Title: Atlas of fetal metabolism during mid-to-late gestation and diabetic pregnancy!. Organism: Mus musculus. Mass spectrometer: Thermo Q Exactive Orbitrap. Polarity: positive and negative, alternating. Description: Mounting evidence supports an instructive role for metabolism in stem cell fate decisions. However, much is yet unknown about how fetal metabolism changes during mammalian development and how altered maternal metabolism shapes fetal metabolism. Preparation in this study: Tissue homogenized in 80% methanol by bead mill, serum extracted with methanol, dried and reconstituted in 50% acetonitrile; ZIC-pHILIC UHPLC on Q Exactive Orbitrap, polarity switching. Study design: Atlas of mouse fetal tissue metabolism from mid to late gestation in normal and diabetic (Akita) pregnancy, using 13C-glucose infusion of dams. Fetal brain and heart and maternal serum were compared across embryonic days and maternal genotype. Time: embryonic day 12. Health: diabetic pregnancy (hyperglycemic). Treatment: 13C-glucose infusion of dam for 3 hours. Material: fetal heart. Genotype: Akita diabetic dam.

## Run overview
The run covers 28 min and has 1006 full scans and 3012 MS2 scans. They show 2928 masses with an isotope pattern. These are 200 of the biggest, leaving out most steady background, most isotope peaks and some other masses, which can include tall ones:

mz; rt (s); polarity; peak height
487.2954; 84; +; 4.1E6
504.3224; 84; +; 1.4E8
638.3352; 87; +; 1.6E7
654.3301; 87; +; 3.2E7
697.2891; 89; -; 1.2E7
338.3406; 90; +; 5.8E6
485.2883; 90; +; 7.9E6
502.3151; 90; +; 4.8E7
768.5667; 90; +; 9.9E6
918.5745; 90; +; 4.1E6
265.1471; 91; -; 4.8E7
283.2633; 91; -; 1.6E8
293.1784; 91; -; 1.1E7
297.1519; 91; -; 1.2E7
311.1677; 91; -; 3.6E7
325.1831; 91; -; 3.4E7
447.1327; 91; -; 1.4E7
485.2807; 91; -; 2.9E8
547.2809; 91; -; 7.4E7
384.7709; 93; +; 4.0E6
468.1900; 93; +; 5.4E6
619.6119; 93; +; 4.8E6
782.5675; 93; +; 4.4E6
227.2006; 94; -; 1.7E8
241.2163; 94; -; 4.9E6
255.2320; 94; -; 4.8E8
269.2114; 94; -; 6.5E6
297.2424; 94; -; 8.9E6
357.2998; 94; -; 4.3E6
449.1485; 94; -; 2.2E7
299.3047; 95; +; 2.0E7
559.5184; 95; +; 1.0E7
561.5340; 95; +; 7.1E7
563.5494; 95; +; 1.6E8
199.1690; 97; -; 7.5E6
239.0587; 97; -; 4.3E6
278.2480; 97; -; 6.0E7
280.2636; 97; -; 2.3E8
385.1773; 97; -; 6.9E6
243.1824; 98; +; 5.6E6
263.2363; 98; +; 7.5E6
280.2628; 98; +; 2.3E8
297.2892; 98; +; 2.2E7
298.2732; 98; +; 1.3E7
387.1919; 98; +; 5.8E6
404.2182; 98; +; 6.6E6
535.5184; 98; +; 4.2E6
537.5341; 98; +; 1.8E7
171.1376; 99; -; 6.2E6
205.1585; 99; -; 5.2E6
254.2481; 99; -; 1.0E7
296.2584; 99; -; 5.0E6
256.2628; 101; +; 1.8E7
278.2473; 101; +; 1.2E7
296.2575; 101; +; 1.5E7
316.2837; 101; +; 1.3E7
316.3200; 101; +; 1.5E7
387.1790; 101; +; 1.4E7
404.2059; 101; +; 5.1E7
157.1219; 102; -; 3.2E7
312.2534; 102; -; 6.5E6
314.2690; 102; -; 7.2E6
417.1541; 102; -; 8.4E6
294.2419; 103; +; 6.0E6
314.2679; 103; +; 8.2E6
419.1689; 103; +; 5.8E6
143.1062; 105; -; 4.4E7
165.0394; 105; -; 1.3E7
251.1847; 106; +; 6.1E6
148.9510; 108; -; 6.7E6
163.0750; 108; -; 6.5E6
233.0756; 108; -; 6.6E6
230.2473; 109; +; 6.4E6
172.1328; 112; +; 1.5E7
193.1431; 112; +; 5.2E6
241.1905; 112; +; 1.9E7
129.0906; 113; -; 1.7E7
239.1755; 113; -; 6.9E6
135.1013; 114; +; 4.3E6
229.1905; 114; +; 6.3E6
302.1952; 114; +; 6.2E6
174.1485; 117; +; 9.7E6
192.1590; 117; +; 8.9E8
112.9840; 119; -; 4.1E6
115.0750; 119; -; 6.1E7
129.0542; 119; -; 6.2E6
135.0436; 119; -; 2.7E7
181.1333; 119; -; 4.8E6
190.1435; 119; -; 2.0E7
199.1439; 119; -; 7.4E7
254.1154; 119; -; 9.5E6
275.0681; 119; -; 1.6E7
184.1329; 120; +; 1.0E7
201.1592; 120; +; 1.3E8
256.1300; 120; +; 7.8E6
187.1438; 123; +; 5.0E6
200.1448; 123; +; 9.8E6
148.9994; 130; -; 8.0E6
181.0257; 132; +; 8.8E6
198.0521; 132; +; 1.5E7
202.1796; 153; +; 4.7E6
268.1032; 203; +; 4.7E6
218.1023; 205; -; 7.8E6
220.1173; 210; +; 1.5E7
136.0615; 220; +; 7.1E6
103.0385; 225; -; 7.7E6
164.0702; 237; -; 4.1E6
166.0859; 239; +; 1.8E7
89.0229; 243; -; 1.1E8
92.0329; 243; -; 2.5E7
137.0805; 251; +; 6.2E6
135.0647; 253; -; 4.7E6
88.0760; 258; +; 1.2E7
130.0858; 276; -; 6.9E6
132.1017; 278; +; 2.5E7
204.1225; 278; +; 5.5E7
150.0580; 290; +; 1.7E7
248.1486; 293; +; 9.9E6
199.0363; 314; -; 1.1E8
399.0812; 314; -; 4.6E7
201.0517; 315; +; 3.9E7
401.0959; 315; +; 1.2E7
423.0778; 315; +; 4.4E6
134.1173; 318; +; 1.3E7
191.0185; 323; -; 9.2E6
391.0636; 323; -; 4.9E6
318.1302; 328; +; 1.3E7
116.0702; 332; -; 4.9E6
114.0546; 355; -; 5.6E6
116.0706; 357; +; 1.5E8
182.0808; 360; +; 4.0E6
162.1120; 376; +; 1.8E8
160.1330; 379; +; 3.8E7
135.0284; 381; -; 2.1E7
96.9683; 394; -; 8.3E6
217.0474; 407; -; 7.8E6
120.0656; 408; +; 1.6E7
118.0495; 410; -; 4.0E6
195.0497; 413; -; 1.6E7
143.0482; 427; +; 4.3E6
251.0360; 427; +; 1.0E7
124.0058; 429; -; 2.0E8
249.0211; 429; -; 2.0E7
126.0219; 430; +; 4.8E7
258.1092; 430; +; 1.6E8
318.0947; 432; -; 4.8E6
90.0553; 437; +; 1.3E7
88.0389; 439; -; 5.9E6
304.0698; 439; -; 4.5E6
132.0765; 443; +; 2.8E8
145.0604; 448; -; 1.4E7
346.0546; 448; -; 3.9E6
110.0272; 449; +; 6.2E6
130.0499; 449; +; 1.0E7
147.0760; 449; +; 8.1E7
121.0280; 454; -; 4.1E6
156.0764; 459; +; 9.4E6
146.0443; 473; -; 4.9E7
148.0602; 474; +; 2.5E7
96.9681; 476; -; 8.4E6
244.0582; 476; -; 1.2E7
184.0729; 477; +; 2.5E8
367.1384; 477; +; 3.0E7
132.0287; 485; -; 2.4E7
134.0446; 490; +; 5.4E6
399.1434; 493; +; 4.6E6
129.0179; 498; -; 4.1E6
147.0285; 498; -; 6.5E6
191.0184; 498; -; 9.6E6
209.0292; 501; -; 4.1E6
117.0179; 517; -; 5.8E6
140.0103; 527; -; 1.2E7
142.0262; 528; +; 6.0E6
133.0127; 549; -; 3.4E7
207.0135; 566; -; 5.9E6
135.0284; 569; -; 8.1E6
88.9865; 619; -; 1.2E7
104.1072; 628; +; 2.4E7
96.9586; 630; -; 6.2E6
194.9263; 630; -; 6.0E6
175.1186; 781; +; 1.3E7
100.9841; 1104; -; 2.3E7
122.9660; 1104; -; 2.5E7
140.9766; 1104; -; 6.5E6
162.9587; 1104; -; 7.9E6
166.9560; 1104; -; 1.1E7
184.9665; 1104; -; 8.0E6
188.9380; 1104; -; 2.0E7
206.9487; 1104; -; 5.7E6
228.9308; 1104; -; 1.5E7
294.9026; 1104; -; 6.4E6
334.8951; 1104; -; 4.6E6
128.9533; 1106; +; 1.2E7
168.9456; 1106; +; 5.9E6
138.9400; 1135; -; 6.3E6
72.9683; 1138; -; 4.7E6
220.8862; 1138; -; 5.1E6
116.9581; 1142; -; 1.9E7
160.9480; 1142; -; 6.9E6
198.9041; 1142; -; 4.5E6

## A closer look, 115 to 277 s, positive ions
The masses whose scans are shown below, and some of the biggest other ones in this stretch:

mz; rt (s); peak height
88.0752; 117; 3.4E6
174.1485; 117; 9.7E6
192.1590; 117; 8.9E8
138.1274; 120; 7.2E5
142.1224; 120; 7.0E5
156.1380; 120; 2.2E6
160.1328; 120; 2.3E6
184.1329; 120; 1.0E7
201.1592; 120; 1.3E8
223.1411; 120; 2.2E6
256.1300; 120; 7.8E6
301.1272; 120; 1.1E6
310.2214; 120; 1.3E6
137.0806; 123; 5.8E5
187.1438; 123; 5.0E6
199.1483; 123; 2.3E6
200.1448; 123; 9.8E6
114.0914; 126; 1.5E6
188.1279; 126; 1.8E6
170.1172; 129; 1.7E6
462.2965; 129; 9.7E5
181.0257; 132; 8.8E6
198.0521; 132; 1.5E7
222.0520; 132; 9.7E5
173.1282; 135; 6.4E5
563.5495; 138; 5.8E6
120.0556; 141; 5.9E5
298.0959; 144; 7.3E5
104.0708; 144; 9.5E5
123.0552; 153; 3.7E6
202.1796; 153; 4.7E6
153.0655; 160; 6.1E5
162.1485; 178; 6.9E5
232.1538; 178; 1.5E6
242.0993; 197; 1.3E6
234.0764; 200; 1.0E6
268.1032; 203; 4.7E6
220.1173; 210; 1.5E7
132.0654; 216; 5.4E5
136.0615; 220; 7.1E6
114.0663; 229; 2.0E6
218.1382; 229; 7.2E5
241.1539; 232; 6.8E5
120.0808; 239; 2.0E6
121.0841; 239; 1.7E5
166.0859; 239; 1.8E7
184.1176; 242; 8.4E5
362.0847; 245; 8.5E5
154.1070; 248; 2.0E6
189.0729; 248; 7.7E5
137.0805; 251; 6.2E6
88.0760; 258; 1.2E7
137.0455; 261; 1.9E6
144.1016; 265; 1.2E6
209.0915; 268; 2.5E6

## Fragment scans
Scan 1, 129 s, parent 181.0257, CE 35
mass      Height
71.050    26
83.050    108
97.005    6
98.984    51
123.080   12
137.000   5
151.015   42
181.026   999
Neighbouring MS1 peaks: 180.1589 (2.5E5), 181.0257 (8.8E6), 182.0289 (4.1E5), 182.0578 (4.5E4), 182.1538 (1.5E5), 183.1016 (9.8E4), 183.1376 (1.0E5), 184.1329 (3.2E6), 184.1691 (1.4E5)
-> Likely formula C5H9O5P ([M+H]+, ion C5H10O5P+).
Peak assignments:
  181.026 = precursor
  151.015 = C4H8O4P+
  137.000 = C3H6O4P+
  98.984 = H4O4P+
  97.005 = CH6O3P+
  83.050 = C5H7O+
  71.050 = C4H7O+
Possible structures for C5H9O5P [M+H]+ (probability):
  O=P12OCC(CO)(CO1)CO2: 0.31
  O=P1(O)OCC2(COC2)CO1 (in silico): 0.06
  not listed: 0.63

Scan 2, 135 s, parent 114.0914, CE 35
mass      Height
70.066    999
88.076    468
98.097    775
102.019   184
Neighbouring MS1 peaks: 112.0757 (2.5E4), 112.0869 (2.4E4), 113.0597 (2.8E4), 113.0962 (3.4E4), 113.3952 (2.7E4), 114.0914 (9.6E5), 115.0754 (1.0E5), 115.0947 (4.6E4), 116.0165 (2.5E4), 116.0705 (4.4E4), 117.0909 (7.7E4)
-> Tentative composition C6H12NO+.
Peak assignments:
  88.076 = C4H10NO+
  70.066 = C4H8N+
Possible structures for C6H13NO2 [M+H-H2O]+ (probability):
  4-(2-Hydroxyethyl)morpholine, OCCN1CCOCC1: 0.18
  not listed: 0.82

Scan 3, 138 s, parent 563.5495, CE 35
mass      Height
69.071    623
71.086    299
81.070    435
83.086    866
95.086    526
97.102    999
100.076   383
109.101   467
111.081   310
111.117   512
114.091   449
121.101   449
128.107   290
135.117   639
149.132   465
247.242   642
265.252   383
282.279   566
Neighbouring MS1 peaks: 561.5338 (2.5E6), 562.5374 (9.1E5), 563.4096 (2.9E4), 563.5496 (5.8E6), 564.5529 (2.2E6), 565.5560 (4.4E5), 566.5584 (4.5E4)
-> The ion is C36H71N2O2+. A better scan would help confirm this.
Peak assignments:
  282.279 = C18H36NO+
  265.252 = C18H33O+
  247.242 = C18H31+
  149.132 = C11H17+
  135.117 = C10H15+
  128.107 = C7H14NO+
  121.101 = C9H13+
  114.091 = C6H12NO+
  111.117 = C8H15+
  111.081 = C7H11O+
  109.101 = C8H13+
  100.076 = C5H10NO+
  97.102 = C7H13+
  95.086 = C7H11+
  83.086 = C6H11+
  81.070 = C6H9+
  71.086 = C5H11+
  69.071 = C5H9+

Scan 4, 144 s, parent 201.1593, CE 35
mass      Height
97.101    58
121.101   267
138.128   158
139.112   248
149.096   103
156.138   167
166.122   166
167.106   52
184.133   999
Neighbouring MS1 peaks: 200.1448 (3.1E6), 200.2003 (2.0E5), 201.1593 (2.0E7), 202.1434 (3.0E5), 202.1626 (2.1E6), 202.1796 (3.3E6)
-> [M+H]+ of C10H20N2O2; best candidate, uncertain: decanediamide, NC(=O)CCCCCCCCC(N)=O.
Peak assignments:
  184.133 = C10H18NO2+
  166.122 = C10H16NO+
  156.138 = C9H18NO+
  139.112 = C9H15O+
  138.128 = C9H16N+
  121.101 = C9H13+
  97.101 = C7H13+
Possible structures for C10H20N2O2 [M+H]+ (probability):
  decanediamide, NC(=O)CCCCCCCCC(N)=O: 0.63
  2-methylnonanediamide, CC(CCCCCCC(N)=O)C(N)=O: 0.03
  not listed: 0.34

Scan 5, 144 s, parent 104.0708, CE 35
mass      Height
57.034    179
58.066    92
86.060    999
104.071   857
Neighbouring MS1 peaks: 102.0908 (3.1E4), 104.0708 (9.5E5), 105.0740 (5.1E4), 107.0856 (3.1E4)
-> Tentatively 3-aminoisobutanoic acid, CC(CN)C(=O)O or a related isomer (C4H9NO2, [M+H]+).
Peak assignments:
  104.071 = precursor
  86.060 = C4H8NO+
  58.066 = C3H8N+
  57.034 = C3H5O+
Possible structures for C4H9NO2 [M+H]+ (probability):
  3-aminoisobutanoic acid, CC(CN)C(=O)O: 0.40
  not listed: 0.60

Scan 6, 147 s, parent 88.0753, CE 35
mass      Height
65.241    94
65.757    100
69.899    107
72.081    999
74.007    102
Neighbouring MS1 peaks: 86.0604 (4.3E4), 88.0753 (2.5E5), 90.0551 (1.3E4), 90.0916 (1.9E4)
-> The ion is C4H10NO+.

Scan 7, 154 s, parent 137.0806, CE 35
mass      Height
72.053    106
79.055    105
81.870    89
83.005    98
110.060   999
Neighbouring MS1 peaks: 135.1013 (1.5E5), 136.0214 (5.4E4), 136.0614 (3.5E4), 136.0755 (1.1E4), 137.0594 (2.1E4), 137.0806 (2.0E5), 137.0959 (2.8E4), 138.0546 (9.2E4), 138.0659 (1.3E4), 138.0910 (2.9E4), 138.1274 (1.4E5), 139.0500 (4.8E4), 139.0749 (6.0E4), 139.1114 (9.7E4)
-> Likely formula C5H12O4 ([M+H]+, ion C5H13O4+). Some main peaks are unassigned, so the spectrum may be mixed.

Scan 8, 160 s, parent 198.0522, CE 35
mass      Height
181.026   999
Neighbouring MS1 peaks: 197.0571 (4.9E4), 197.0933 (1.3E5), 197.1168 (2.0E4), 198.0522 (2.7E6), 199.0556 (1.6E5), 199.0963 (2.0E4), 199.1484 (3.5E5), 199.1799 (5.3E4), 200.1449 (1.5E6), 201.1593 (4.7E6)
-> This mass peaks at the same time as that of scan 1, and together they fit one molecule, C5H9O5P, as [M+H]+ there and [M+NH4]+ here. So this ion is probably C5H13NO5P+.
Peak assignments:
  181.026 = C5H10O5P+

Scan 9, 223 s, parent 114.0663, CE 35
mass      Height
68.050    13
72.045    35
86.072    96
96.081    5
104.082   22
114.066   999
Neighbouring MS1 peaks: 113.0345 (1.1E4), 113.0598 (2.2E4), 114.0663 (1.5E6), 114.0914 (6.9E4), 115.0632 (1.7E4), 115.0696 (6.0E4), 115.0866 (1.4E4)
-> The ion is C4H8N3O+.
Peak assignments:
  114.066 = precursor
  86.072 = C3H8N3+
  72.045 = C3H6NO+
Possible structures (probability):
  Creatinine, Cn1cc(O)nc1N as [M+H]+: 0.14
  Creatine, CN(CC(=O)O)C(=N)N as [M+H-H2O]+: 0.12
  not listed: 0.74

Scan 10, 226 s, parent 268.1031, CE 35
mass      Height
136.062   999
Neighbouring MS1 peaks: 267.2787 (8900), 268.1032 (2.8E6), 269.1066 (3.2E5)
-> The ion is C10H14N5O4+.
Peak assignments:
  136.062 = C5H6N5+
Possible structures for C10H13N5O4 [M+H]+ (probability):
  Adenosine, Nc1ncnc2c1ncn2C1OC(CO)C(O)C1O: 0.27
  2-(hydroxymethyl)-5-(2-imino-1H-purin-9-yl)oxolane-3,4-diol, N=c1nc2c(c[nH]1)ncn2C1OC(CO)C(O)C1O: 0.06
  2-(6-aminopurin-9-yl)-5-methoxyoxolane-3,4-diol, COC1OC(n2cnc3c(N)ncnc32)C(O)C1O: 0.03
  not listed: 0.64

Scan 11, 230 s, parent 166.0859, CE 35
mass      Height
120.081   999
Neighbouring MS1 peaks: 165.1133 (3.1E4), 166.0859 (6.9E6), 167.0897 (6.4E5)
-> [M+H]+ of Phenylalanine (C9H11NO2); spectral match. NC(Cc1ccccc1)C(=O)O Stereochemistry is not determined.
Peak assignments:
  120.081 = C8H10N+

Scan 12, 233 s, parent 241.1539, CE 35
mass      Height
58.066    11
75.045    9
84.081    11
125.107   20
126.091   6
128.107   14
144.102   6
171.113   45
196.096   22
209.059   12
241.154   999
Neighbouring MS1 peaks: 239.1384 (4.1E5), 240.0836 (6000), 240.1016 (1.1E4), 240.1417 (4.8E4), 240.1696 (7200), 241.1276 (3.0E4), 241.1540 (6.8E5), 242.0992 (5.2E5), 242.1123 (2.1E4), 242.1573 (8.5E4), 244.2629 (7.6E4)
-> Tentative composition C12H21N2O3+.
Peak assignments:
  241.154 = precursor
  196.096 = C10H14NO3+
  171.113 = C8H15N2O2+
  144.102 = C7H14NO2+
  128.107 = C7H14NO+
  126.091 = C7H12NO+
  125.107 = C7H13N2+
  84.081 = C5H10N+
  75.045 = C3H7O2+
  58.066 = C3H8N+

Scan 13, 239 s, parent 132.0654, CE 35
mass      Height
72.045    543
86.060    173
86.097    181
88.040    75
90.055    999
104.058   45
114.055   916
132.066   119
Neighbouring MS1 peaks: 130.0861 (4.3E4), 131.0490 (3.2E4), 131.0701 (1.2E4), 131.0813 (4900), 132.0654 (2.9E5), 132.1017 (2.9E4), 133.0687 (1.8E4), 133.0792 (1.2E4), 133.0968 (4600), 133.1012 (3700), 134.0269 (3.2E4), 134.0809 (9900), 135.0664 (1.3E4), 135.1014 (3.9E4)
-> Likely formula C5H9NO3 ([M+H]+, ion C5H10NO3+).
Peak assignments:
  132.066 = precursor
  114.055 = C5H8NO2+
  90.055 = C3H8NO2+
  88.040 = C3H6NO2+
  86.060 = C4H8NO+
  72.045 = C3H6NO+
Possible structures for C5H9NO3 [M+H]+ (probability):
  N-Acetyl-beta-alanine, CC(=O)NCCC(=O)O: 0.43
  N-acetylalanine, CC(=O)NC(C)C(=O)O: 0.14
  not listed: 0.43

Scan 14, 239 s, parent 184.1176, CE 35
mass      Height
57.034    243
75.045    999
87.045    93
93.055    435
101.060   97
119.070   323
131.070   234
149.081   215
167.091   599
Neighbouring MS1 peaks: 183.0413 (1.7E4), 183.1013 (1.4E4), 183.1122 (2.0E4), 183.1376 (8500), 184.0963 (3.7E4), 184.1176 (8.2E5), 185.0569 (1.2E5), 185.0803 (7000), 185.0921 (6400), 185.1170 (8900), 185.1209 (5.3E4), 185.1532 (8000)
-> Likely formula C6H14O5 ([M+NH4]+, ion C6H18NO5+).
Peak assignments:
  167.091 = C6H15O5+
  149.081 = C6H13O4+
  131.070 = C6H11O3+
  119.070 = C5H11O3+
  101.060 = C5H9O2+
  93.055 = C3H9O3+
  87.045 = C4H7O2+
  75.045 = C3H7O2+
  57.034 = C3H5O+
Possible structures for C6H14O5 [M+NH4]+ (probability):
  Diglycerol, OCC(O)COCC(O)CO: 0.48
  not listed: 0.52

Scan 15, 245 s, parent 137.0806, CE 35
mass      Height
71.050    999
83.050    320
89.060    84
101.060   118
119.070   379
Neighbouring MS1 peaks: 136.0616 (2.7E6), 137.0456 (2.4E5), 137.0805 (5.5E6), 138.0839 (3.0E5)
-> The ion is C5H13O4+.
Peak assignments:
  119.070 = C5H11O3+
  101.060 = C5H9O2+
  89.060 = C4H9O2+
  83.050 = C5H7O+
  71.050 = C4H7O+

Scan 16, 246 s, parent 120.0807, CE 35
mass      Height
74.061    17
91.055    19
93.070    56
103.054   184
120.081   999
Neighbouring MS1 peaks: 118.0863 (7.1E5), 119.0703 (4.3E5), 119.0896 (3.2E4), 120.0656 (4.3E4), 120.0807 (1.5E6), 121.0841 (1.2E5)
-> This mass peaks at the same time as that of scan 11, which has this ion among its fragments, so it may be a piece formed before the scan. From this scan alone: The ion is C8H10N+.
Peak assignments:
  120.081 = precursor
  103.054 = C8H7+
  93.070 = C7H9+
  91.055 = C7H7+

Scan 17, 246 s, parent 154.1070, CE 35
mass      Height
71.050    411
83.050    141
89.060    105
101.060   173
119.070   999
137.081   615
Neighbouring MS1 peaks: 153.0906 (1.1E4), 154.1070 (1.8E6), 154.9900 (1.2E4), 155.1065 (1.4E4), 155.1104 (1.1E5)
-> [M+NH4]+ of C5H12O4, probably Pentaerythritol, OCC(CO)(CO)CO.
Peak assignments:
  137.081 = C5H13O4+
  119.070 = C5H11O3+
  101.060 = C5H9O2+
  89.060 = C4H9O2+
  83.050 = C5H7O+
  71.050 = C4H7O+
Possible structures for C5H12O4 [M+NH4]+ (probability):
  Pentaerythritol, OCC(CO)(CO)CO: 0.74
  2-Methylerythritol, CC(O)(CO)C(O)CO: 0.03
  not listed: 0.23

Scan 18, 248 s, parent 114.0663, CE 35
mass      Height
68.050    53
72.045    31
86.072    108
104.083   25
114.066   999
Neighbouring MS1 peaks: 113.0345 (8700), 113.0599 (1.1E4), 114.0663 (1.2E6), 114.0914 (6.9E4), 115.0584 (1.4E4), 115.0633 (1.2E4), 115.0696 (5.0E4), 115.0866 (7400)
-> [M+H]+ of C4H7N3O; best candidate, uncertain: Creatinine, CN1CC(=O)NC1=N.
Peak assignments:
  114.066 = precursor
  86.072 = C3H8N3+
  72.045 = C3H6NO+
Possible structures (probability):
  Creatinine, CN1CC(=O)NC1=N as [M+H]+: 0.59
  Creatine, CN(CC(=O)O)C(=N)N as [M+H-H2O]+: 0.05
  not listed: 0.36

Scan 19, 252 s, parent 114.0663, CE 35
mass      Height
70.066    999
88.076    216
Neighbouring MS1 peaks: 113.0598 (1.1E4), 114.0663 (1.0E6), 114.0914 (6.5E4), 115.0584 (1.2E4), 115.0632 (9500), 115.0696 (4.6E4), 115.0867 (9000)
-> The ion is C4H8N3O+. A better scan would help confirm this.

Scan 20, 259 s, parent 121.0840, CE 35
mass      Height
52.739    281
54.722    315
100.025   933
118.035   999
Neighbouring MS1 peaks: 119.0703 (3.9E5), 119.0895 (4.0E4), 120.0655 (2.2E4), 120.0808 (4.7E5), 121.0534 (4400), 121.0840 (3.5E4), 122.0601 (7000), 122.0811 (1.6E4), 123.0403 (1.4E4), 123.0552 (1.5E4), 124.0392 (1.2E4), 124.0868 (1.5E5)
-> Tentative composition C8H10N+. What was isolated is the M+1 isotope of that ion.

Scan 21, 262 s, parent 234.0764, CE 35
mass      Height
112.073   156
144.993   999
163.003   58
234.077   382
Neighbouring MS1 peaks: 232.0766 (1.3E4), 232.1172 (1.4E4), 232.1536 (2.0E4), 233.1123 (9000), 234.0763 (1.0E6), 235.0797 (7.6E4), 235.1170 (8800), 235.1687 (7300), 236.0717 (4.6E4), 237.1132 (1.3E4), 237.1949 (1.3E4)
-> Likely formula C7H17NO4S ([M+Na]+, ion C7H17NNaO4S+).
Peak assignments:
  234.077 = precursor
  163.003 = C3H8NaO4S+
  144.993 = C3H6NaO3S+
  112.073 = C4H11NNaO+
Possible structures for C7H17NO4S [M+Na]+ (probability):
  C[N+](C)(CCO)CCCS(=O)(=O)[O-]: 0.32
  not listed: 0.68

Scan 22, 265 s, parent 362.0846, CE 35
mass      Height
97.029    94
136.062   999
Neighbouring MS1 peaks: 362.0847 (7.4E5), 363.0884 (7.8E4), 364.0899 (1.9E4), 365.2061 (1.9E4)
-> [M+H]+ of C11H16N5O7P; best candidate, uncertain: COP(=O)(O)OCC1OC(n2cnc3c(N)ncnc32)C(O)C1O.
Peak assignments:
  136.062 = C5H6N5+
  97.029 = C5H5O2+
Possible structures for C11H16N5O7P [M+H]+ (probability):
  COP(=O)(O)OCC1OC(n2cnc3c(N)ncnc32)C(O)C1O: 0.69
  not listed: 0.31

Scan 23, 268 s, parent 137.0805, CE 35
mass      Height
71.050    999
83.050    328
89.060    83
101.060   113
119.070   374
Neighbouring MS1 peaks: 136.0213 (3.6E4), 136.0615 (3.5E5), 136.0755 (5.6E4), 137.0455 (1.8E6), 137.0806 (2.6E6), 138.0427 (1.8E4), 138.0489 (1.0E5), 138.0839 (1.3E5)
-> This mass peaks at the same time as that of scan 17, and the two masses fit one molecule, C5H12O4, as [M+NH4]+ there and [M+H]+ here. That would make the ion C5H13O4+.
Peak assignments:
  119.070 = C5H11O3+
  101.060 = C5H9O2+
  89.060 = C4H9O2+
  83.050 = C5H7O+
  71.050 = C4H7O+

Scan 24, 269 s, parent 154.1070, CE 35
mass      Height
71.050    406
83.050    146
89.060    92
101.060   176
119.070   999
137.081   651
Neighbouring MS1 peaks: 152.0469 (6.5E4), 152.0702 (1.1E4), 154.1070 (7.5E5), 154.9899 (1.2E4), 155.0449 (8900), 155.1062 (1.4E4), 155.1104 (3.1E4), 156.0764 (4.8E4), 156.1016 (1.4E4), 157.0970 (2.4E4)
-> [M+NH4]+ of C5H12O4, probably Pentaerythritol, OCC(CO)(CO)CO.
Peak assignments:
  137.081 = C5H13O4+
  119.070 = C5H11O3+
  101.060 = C5H9O2+
  89.060 = C4H9O2+
  83.050 = C5H7O+
  71.050 = C4H7O+
Possible structures for C5H12O4 [M+NH4]+ (probability):
  Pentaerythritol, OCC(CO)(CO)CO: 0.74
  2-Methylerythritol, CC(O)(CO)C(O)CO: 0.03
  not listed: 0.23

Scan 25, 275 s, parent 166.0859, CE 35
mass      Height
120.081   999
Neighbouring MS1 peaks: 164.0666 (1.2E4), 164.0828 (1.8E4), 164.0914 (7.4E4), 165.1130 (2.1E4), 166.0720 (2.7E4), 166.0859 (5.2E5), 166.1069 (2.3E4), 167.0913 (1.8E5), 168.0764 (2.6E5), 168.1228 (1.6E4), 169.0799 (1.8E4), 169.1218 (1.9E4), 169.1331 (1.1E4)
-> Losses from the precursor: CH2O2 to 120.081. Small ions: 120.081 C8H10N+.

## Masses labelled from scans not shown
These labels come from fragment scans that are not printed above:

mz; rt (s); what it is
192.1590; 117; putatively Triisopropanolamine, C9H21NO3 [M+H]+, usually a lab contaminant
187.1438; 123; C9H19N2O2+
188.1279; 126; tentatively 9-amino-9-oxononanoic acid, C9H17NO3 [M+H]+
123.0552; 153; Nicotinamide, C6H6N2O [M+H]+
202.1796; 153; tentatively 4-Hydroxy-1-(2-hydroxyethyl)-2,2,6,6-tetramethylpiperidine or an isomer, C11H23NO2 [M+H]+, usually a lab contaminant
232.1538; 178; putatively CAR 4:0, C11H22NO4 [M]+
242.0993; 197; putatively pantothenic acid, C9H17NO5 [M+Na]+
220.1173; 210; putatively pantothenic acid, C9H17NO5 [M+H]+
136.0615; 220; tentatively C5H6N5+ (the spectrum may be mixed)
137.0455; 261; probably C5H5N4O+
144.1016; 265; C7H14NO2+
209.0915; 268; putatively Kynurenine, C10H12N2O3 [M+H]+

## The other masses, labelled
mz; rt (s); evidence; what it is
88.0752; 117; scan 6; probably C4H10NO+
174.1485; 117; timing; probably [M+H-H2O]+ of the molecule that gives 192.1590 (putatively Triisopropanolamine), usually a lab contaminant
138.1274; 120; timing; probably an in-source fragment of the molecule that gives 201.1592 (tentatively decanediamide)
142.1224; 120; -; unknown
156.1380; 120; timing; probably [M+H-2H2O]+ of the molecule that gives 192.1590 (putatively Triisopropanolamine), usually a lab contaminant
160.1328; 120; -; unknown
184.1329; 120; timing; probably [M+H-NH3]+ of the molecule that gives 201.1592 (tentatively decanediamide)
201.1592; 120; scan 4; tentatively decanediamide, C10H20N2O2 [M+H]+
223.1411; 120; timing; probably [M+Na]+ of the molecule that gives 201.1592 (tentatively decanediamide)
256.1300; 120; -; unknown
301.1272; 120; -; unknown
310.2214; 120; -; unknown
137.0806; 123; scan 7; probably C5H12O4 [M+H]+ (the spectrum may be mixed)
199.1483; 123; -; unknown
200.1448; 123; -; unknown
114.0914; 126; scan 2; tentatively C6H12NO+
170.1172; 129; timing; probably [M+H-H2O]+ of the molecule that gives 188.1279 (tentatively 9-amino-9-oxononanoic acid)
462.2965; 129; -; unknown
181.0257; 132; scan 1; probably C5H9O5P [M+H]+
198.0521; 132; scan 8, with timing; probably [M+NH4]+ of the molecule that gives 181.0257 (C5H9O5P)
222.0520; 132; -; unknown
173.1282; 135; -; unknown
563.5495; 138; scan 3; probably C36H71N2O2+
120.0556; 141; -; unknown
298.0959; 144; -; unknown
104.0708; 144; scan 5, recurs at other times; tentatively 3-aminoisobutanoic acid or an isomer, C4H9NO2 [M+H]+ (perhaps background, or a peak's tail)
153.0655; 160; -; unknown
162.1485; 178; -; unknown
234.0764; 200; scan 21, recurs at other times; probably C7H17NO4S [M+Na]+ (perhaps background, or a peak's tail)
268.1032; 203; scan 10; C10H14N5O4+
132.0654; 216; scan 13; probably C5H9NO3 [M+H]+
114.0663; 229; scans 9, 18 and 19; tentatively Creatinine, C4H7N3O [M+H]+
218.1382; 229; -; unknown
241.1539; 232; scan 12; tentatively C12H21N2O3+
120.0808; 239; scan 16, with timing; C8H10N+, probably an in-source fragment of the molecule that gives 166.0859 (putatively Phenylalanine)
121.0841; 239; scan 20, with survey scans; probably an isotope peak of 120.0808
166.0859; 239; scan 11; putatively Phenylalanine, C9H11NO2 [M+H]+
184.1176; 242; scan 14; probably C6H14O5 [M+NH4]+
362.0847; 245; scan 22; tentatively COP(=O)(O)OCC1OC(n2cnc3c(N)ncnc32)C(O)C1O, C11H16N5O7P [M+H]+
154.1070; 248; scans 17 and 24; likely Pentaerythritol, C5H12O4 [M+NH4]+
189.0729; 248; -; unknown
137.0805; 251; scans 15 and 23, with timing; probably [M+H]+ of the molecule that gives 154.1070 (likely Pentaerythritol)
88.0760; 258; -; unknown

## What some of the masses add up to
- At 117 s, 3 masses probably come from one molecule, putatively Triisopropanolamine (C9H21NO3), usually a lab contaminant: 192.1590 [M+H]+, 174.1485 [M+H-H2O]+ and 156.1380 [M+H-2H2O]+.
- At 120 s, 4 masses probably come from one molecule, tentatively decanediamide (C10H20N2O2): 201.1592 [M+H]+, 223.1411 [M+Na]+, 184.1329 [M+H-NH3]+ and 138.1274 fragment.
- At 126 s, 2 masses probably come from one molecule, tentatively 9-amino-9-oxononanoic acid (C9H17NO3): 188.1279 [M+H]+ and 170.1172 [M+H-H2O]+.
- At 132 s, 2 masses probably come from one molecule, C5H9O5P: 181.0257 [M+H]+ and 198.0521 [M+NH4]+.
- At 239 s, 2 masses probably come from one molecule, putatively Phenylalanine (C9H11NO2): 166.0859 [M+H]+ and 120.0808 fragment.
- At 248 s, 2 masses probably come from one molecule, likely Pentaerythritol (C5H12O4): 154.1070 [M+NH4]+ and 137.0805 [M+H]+.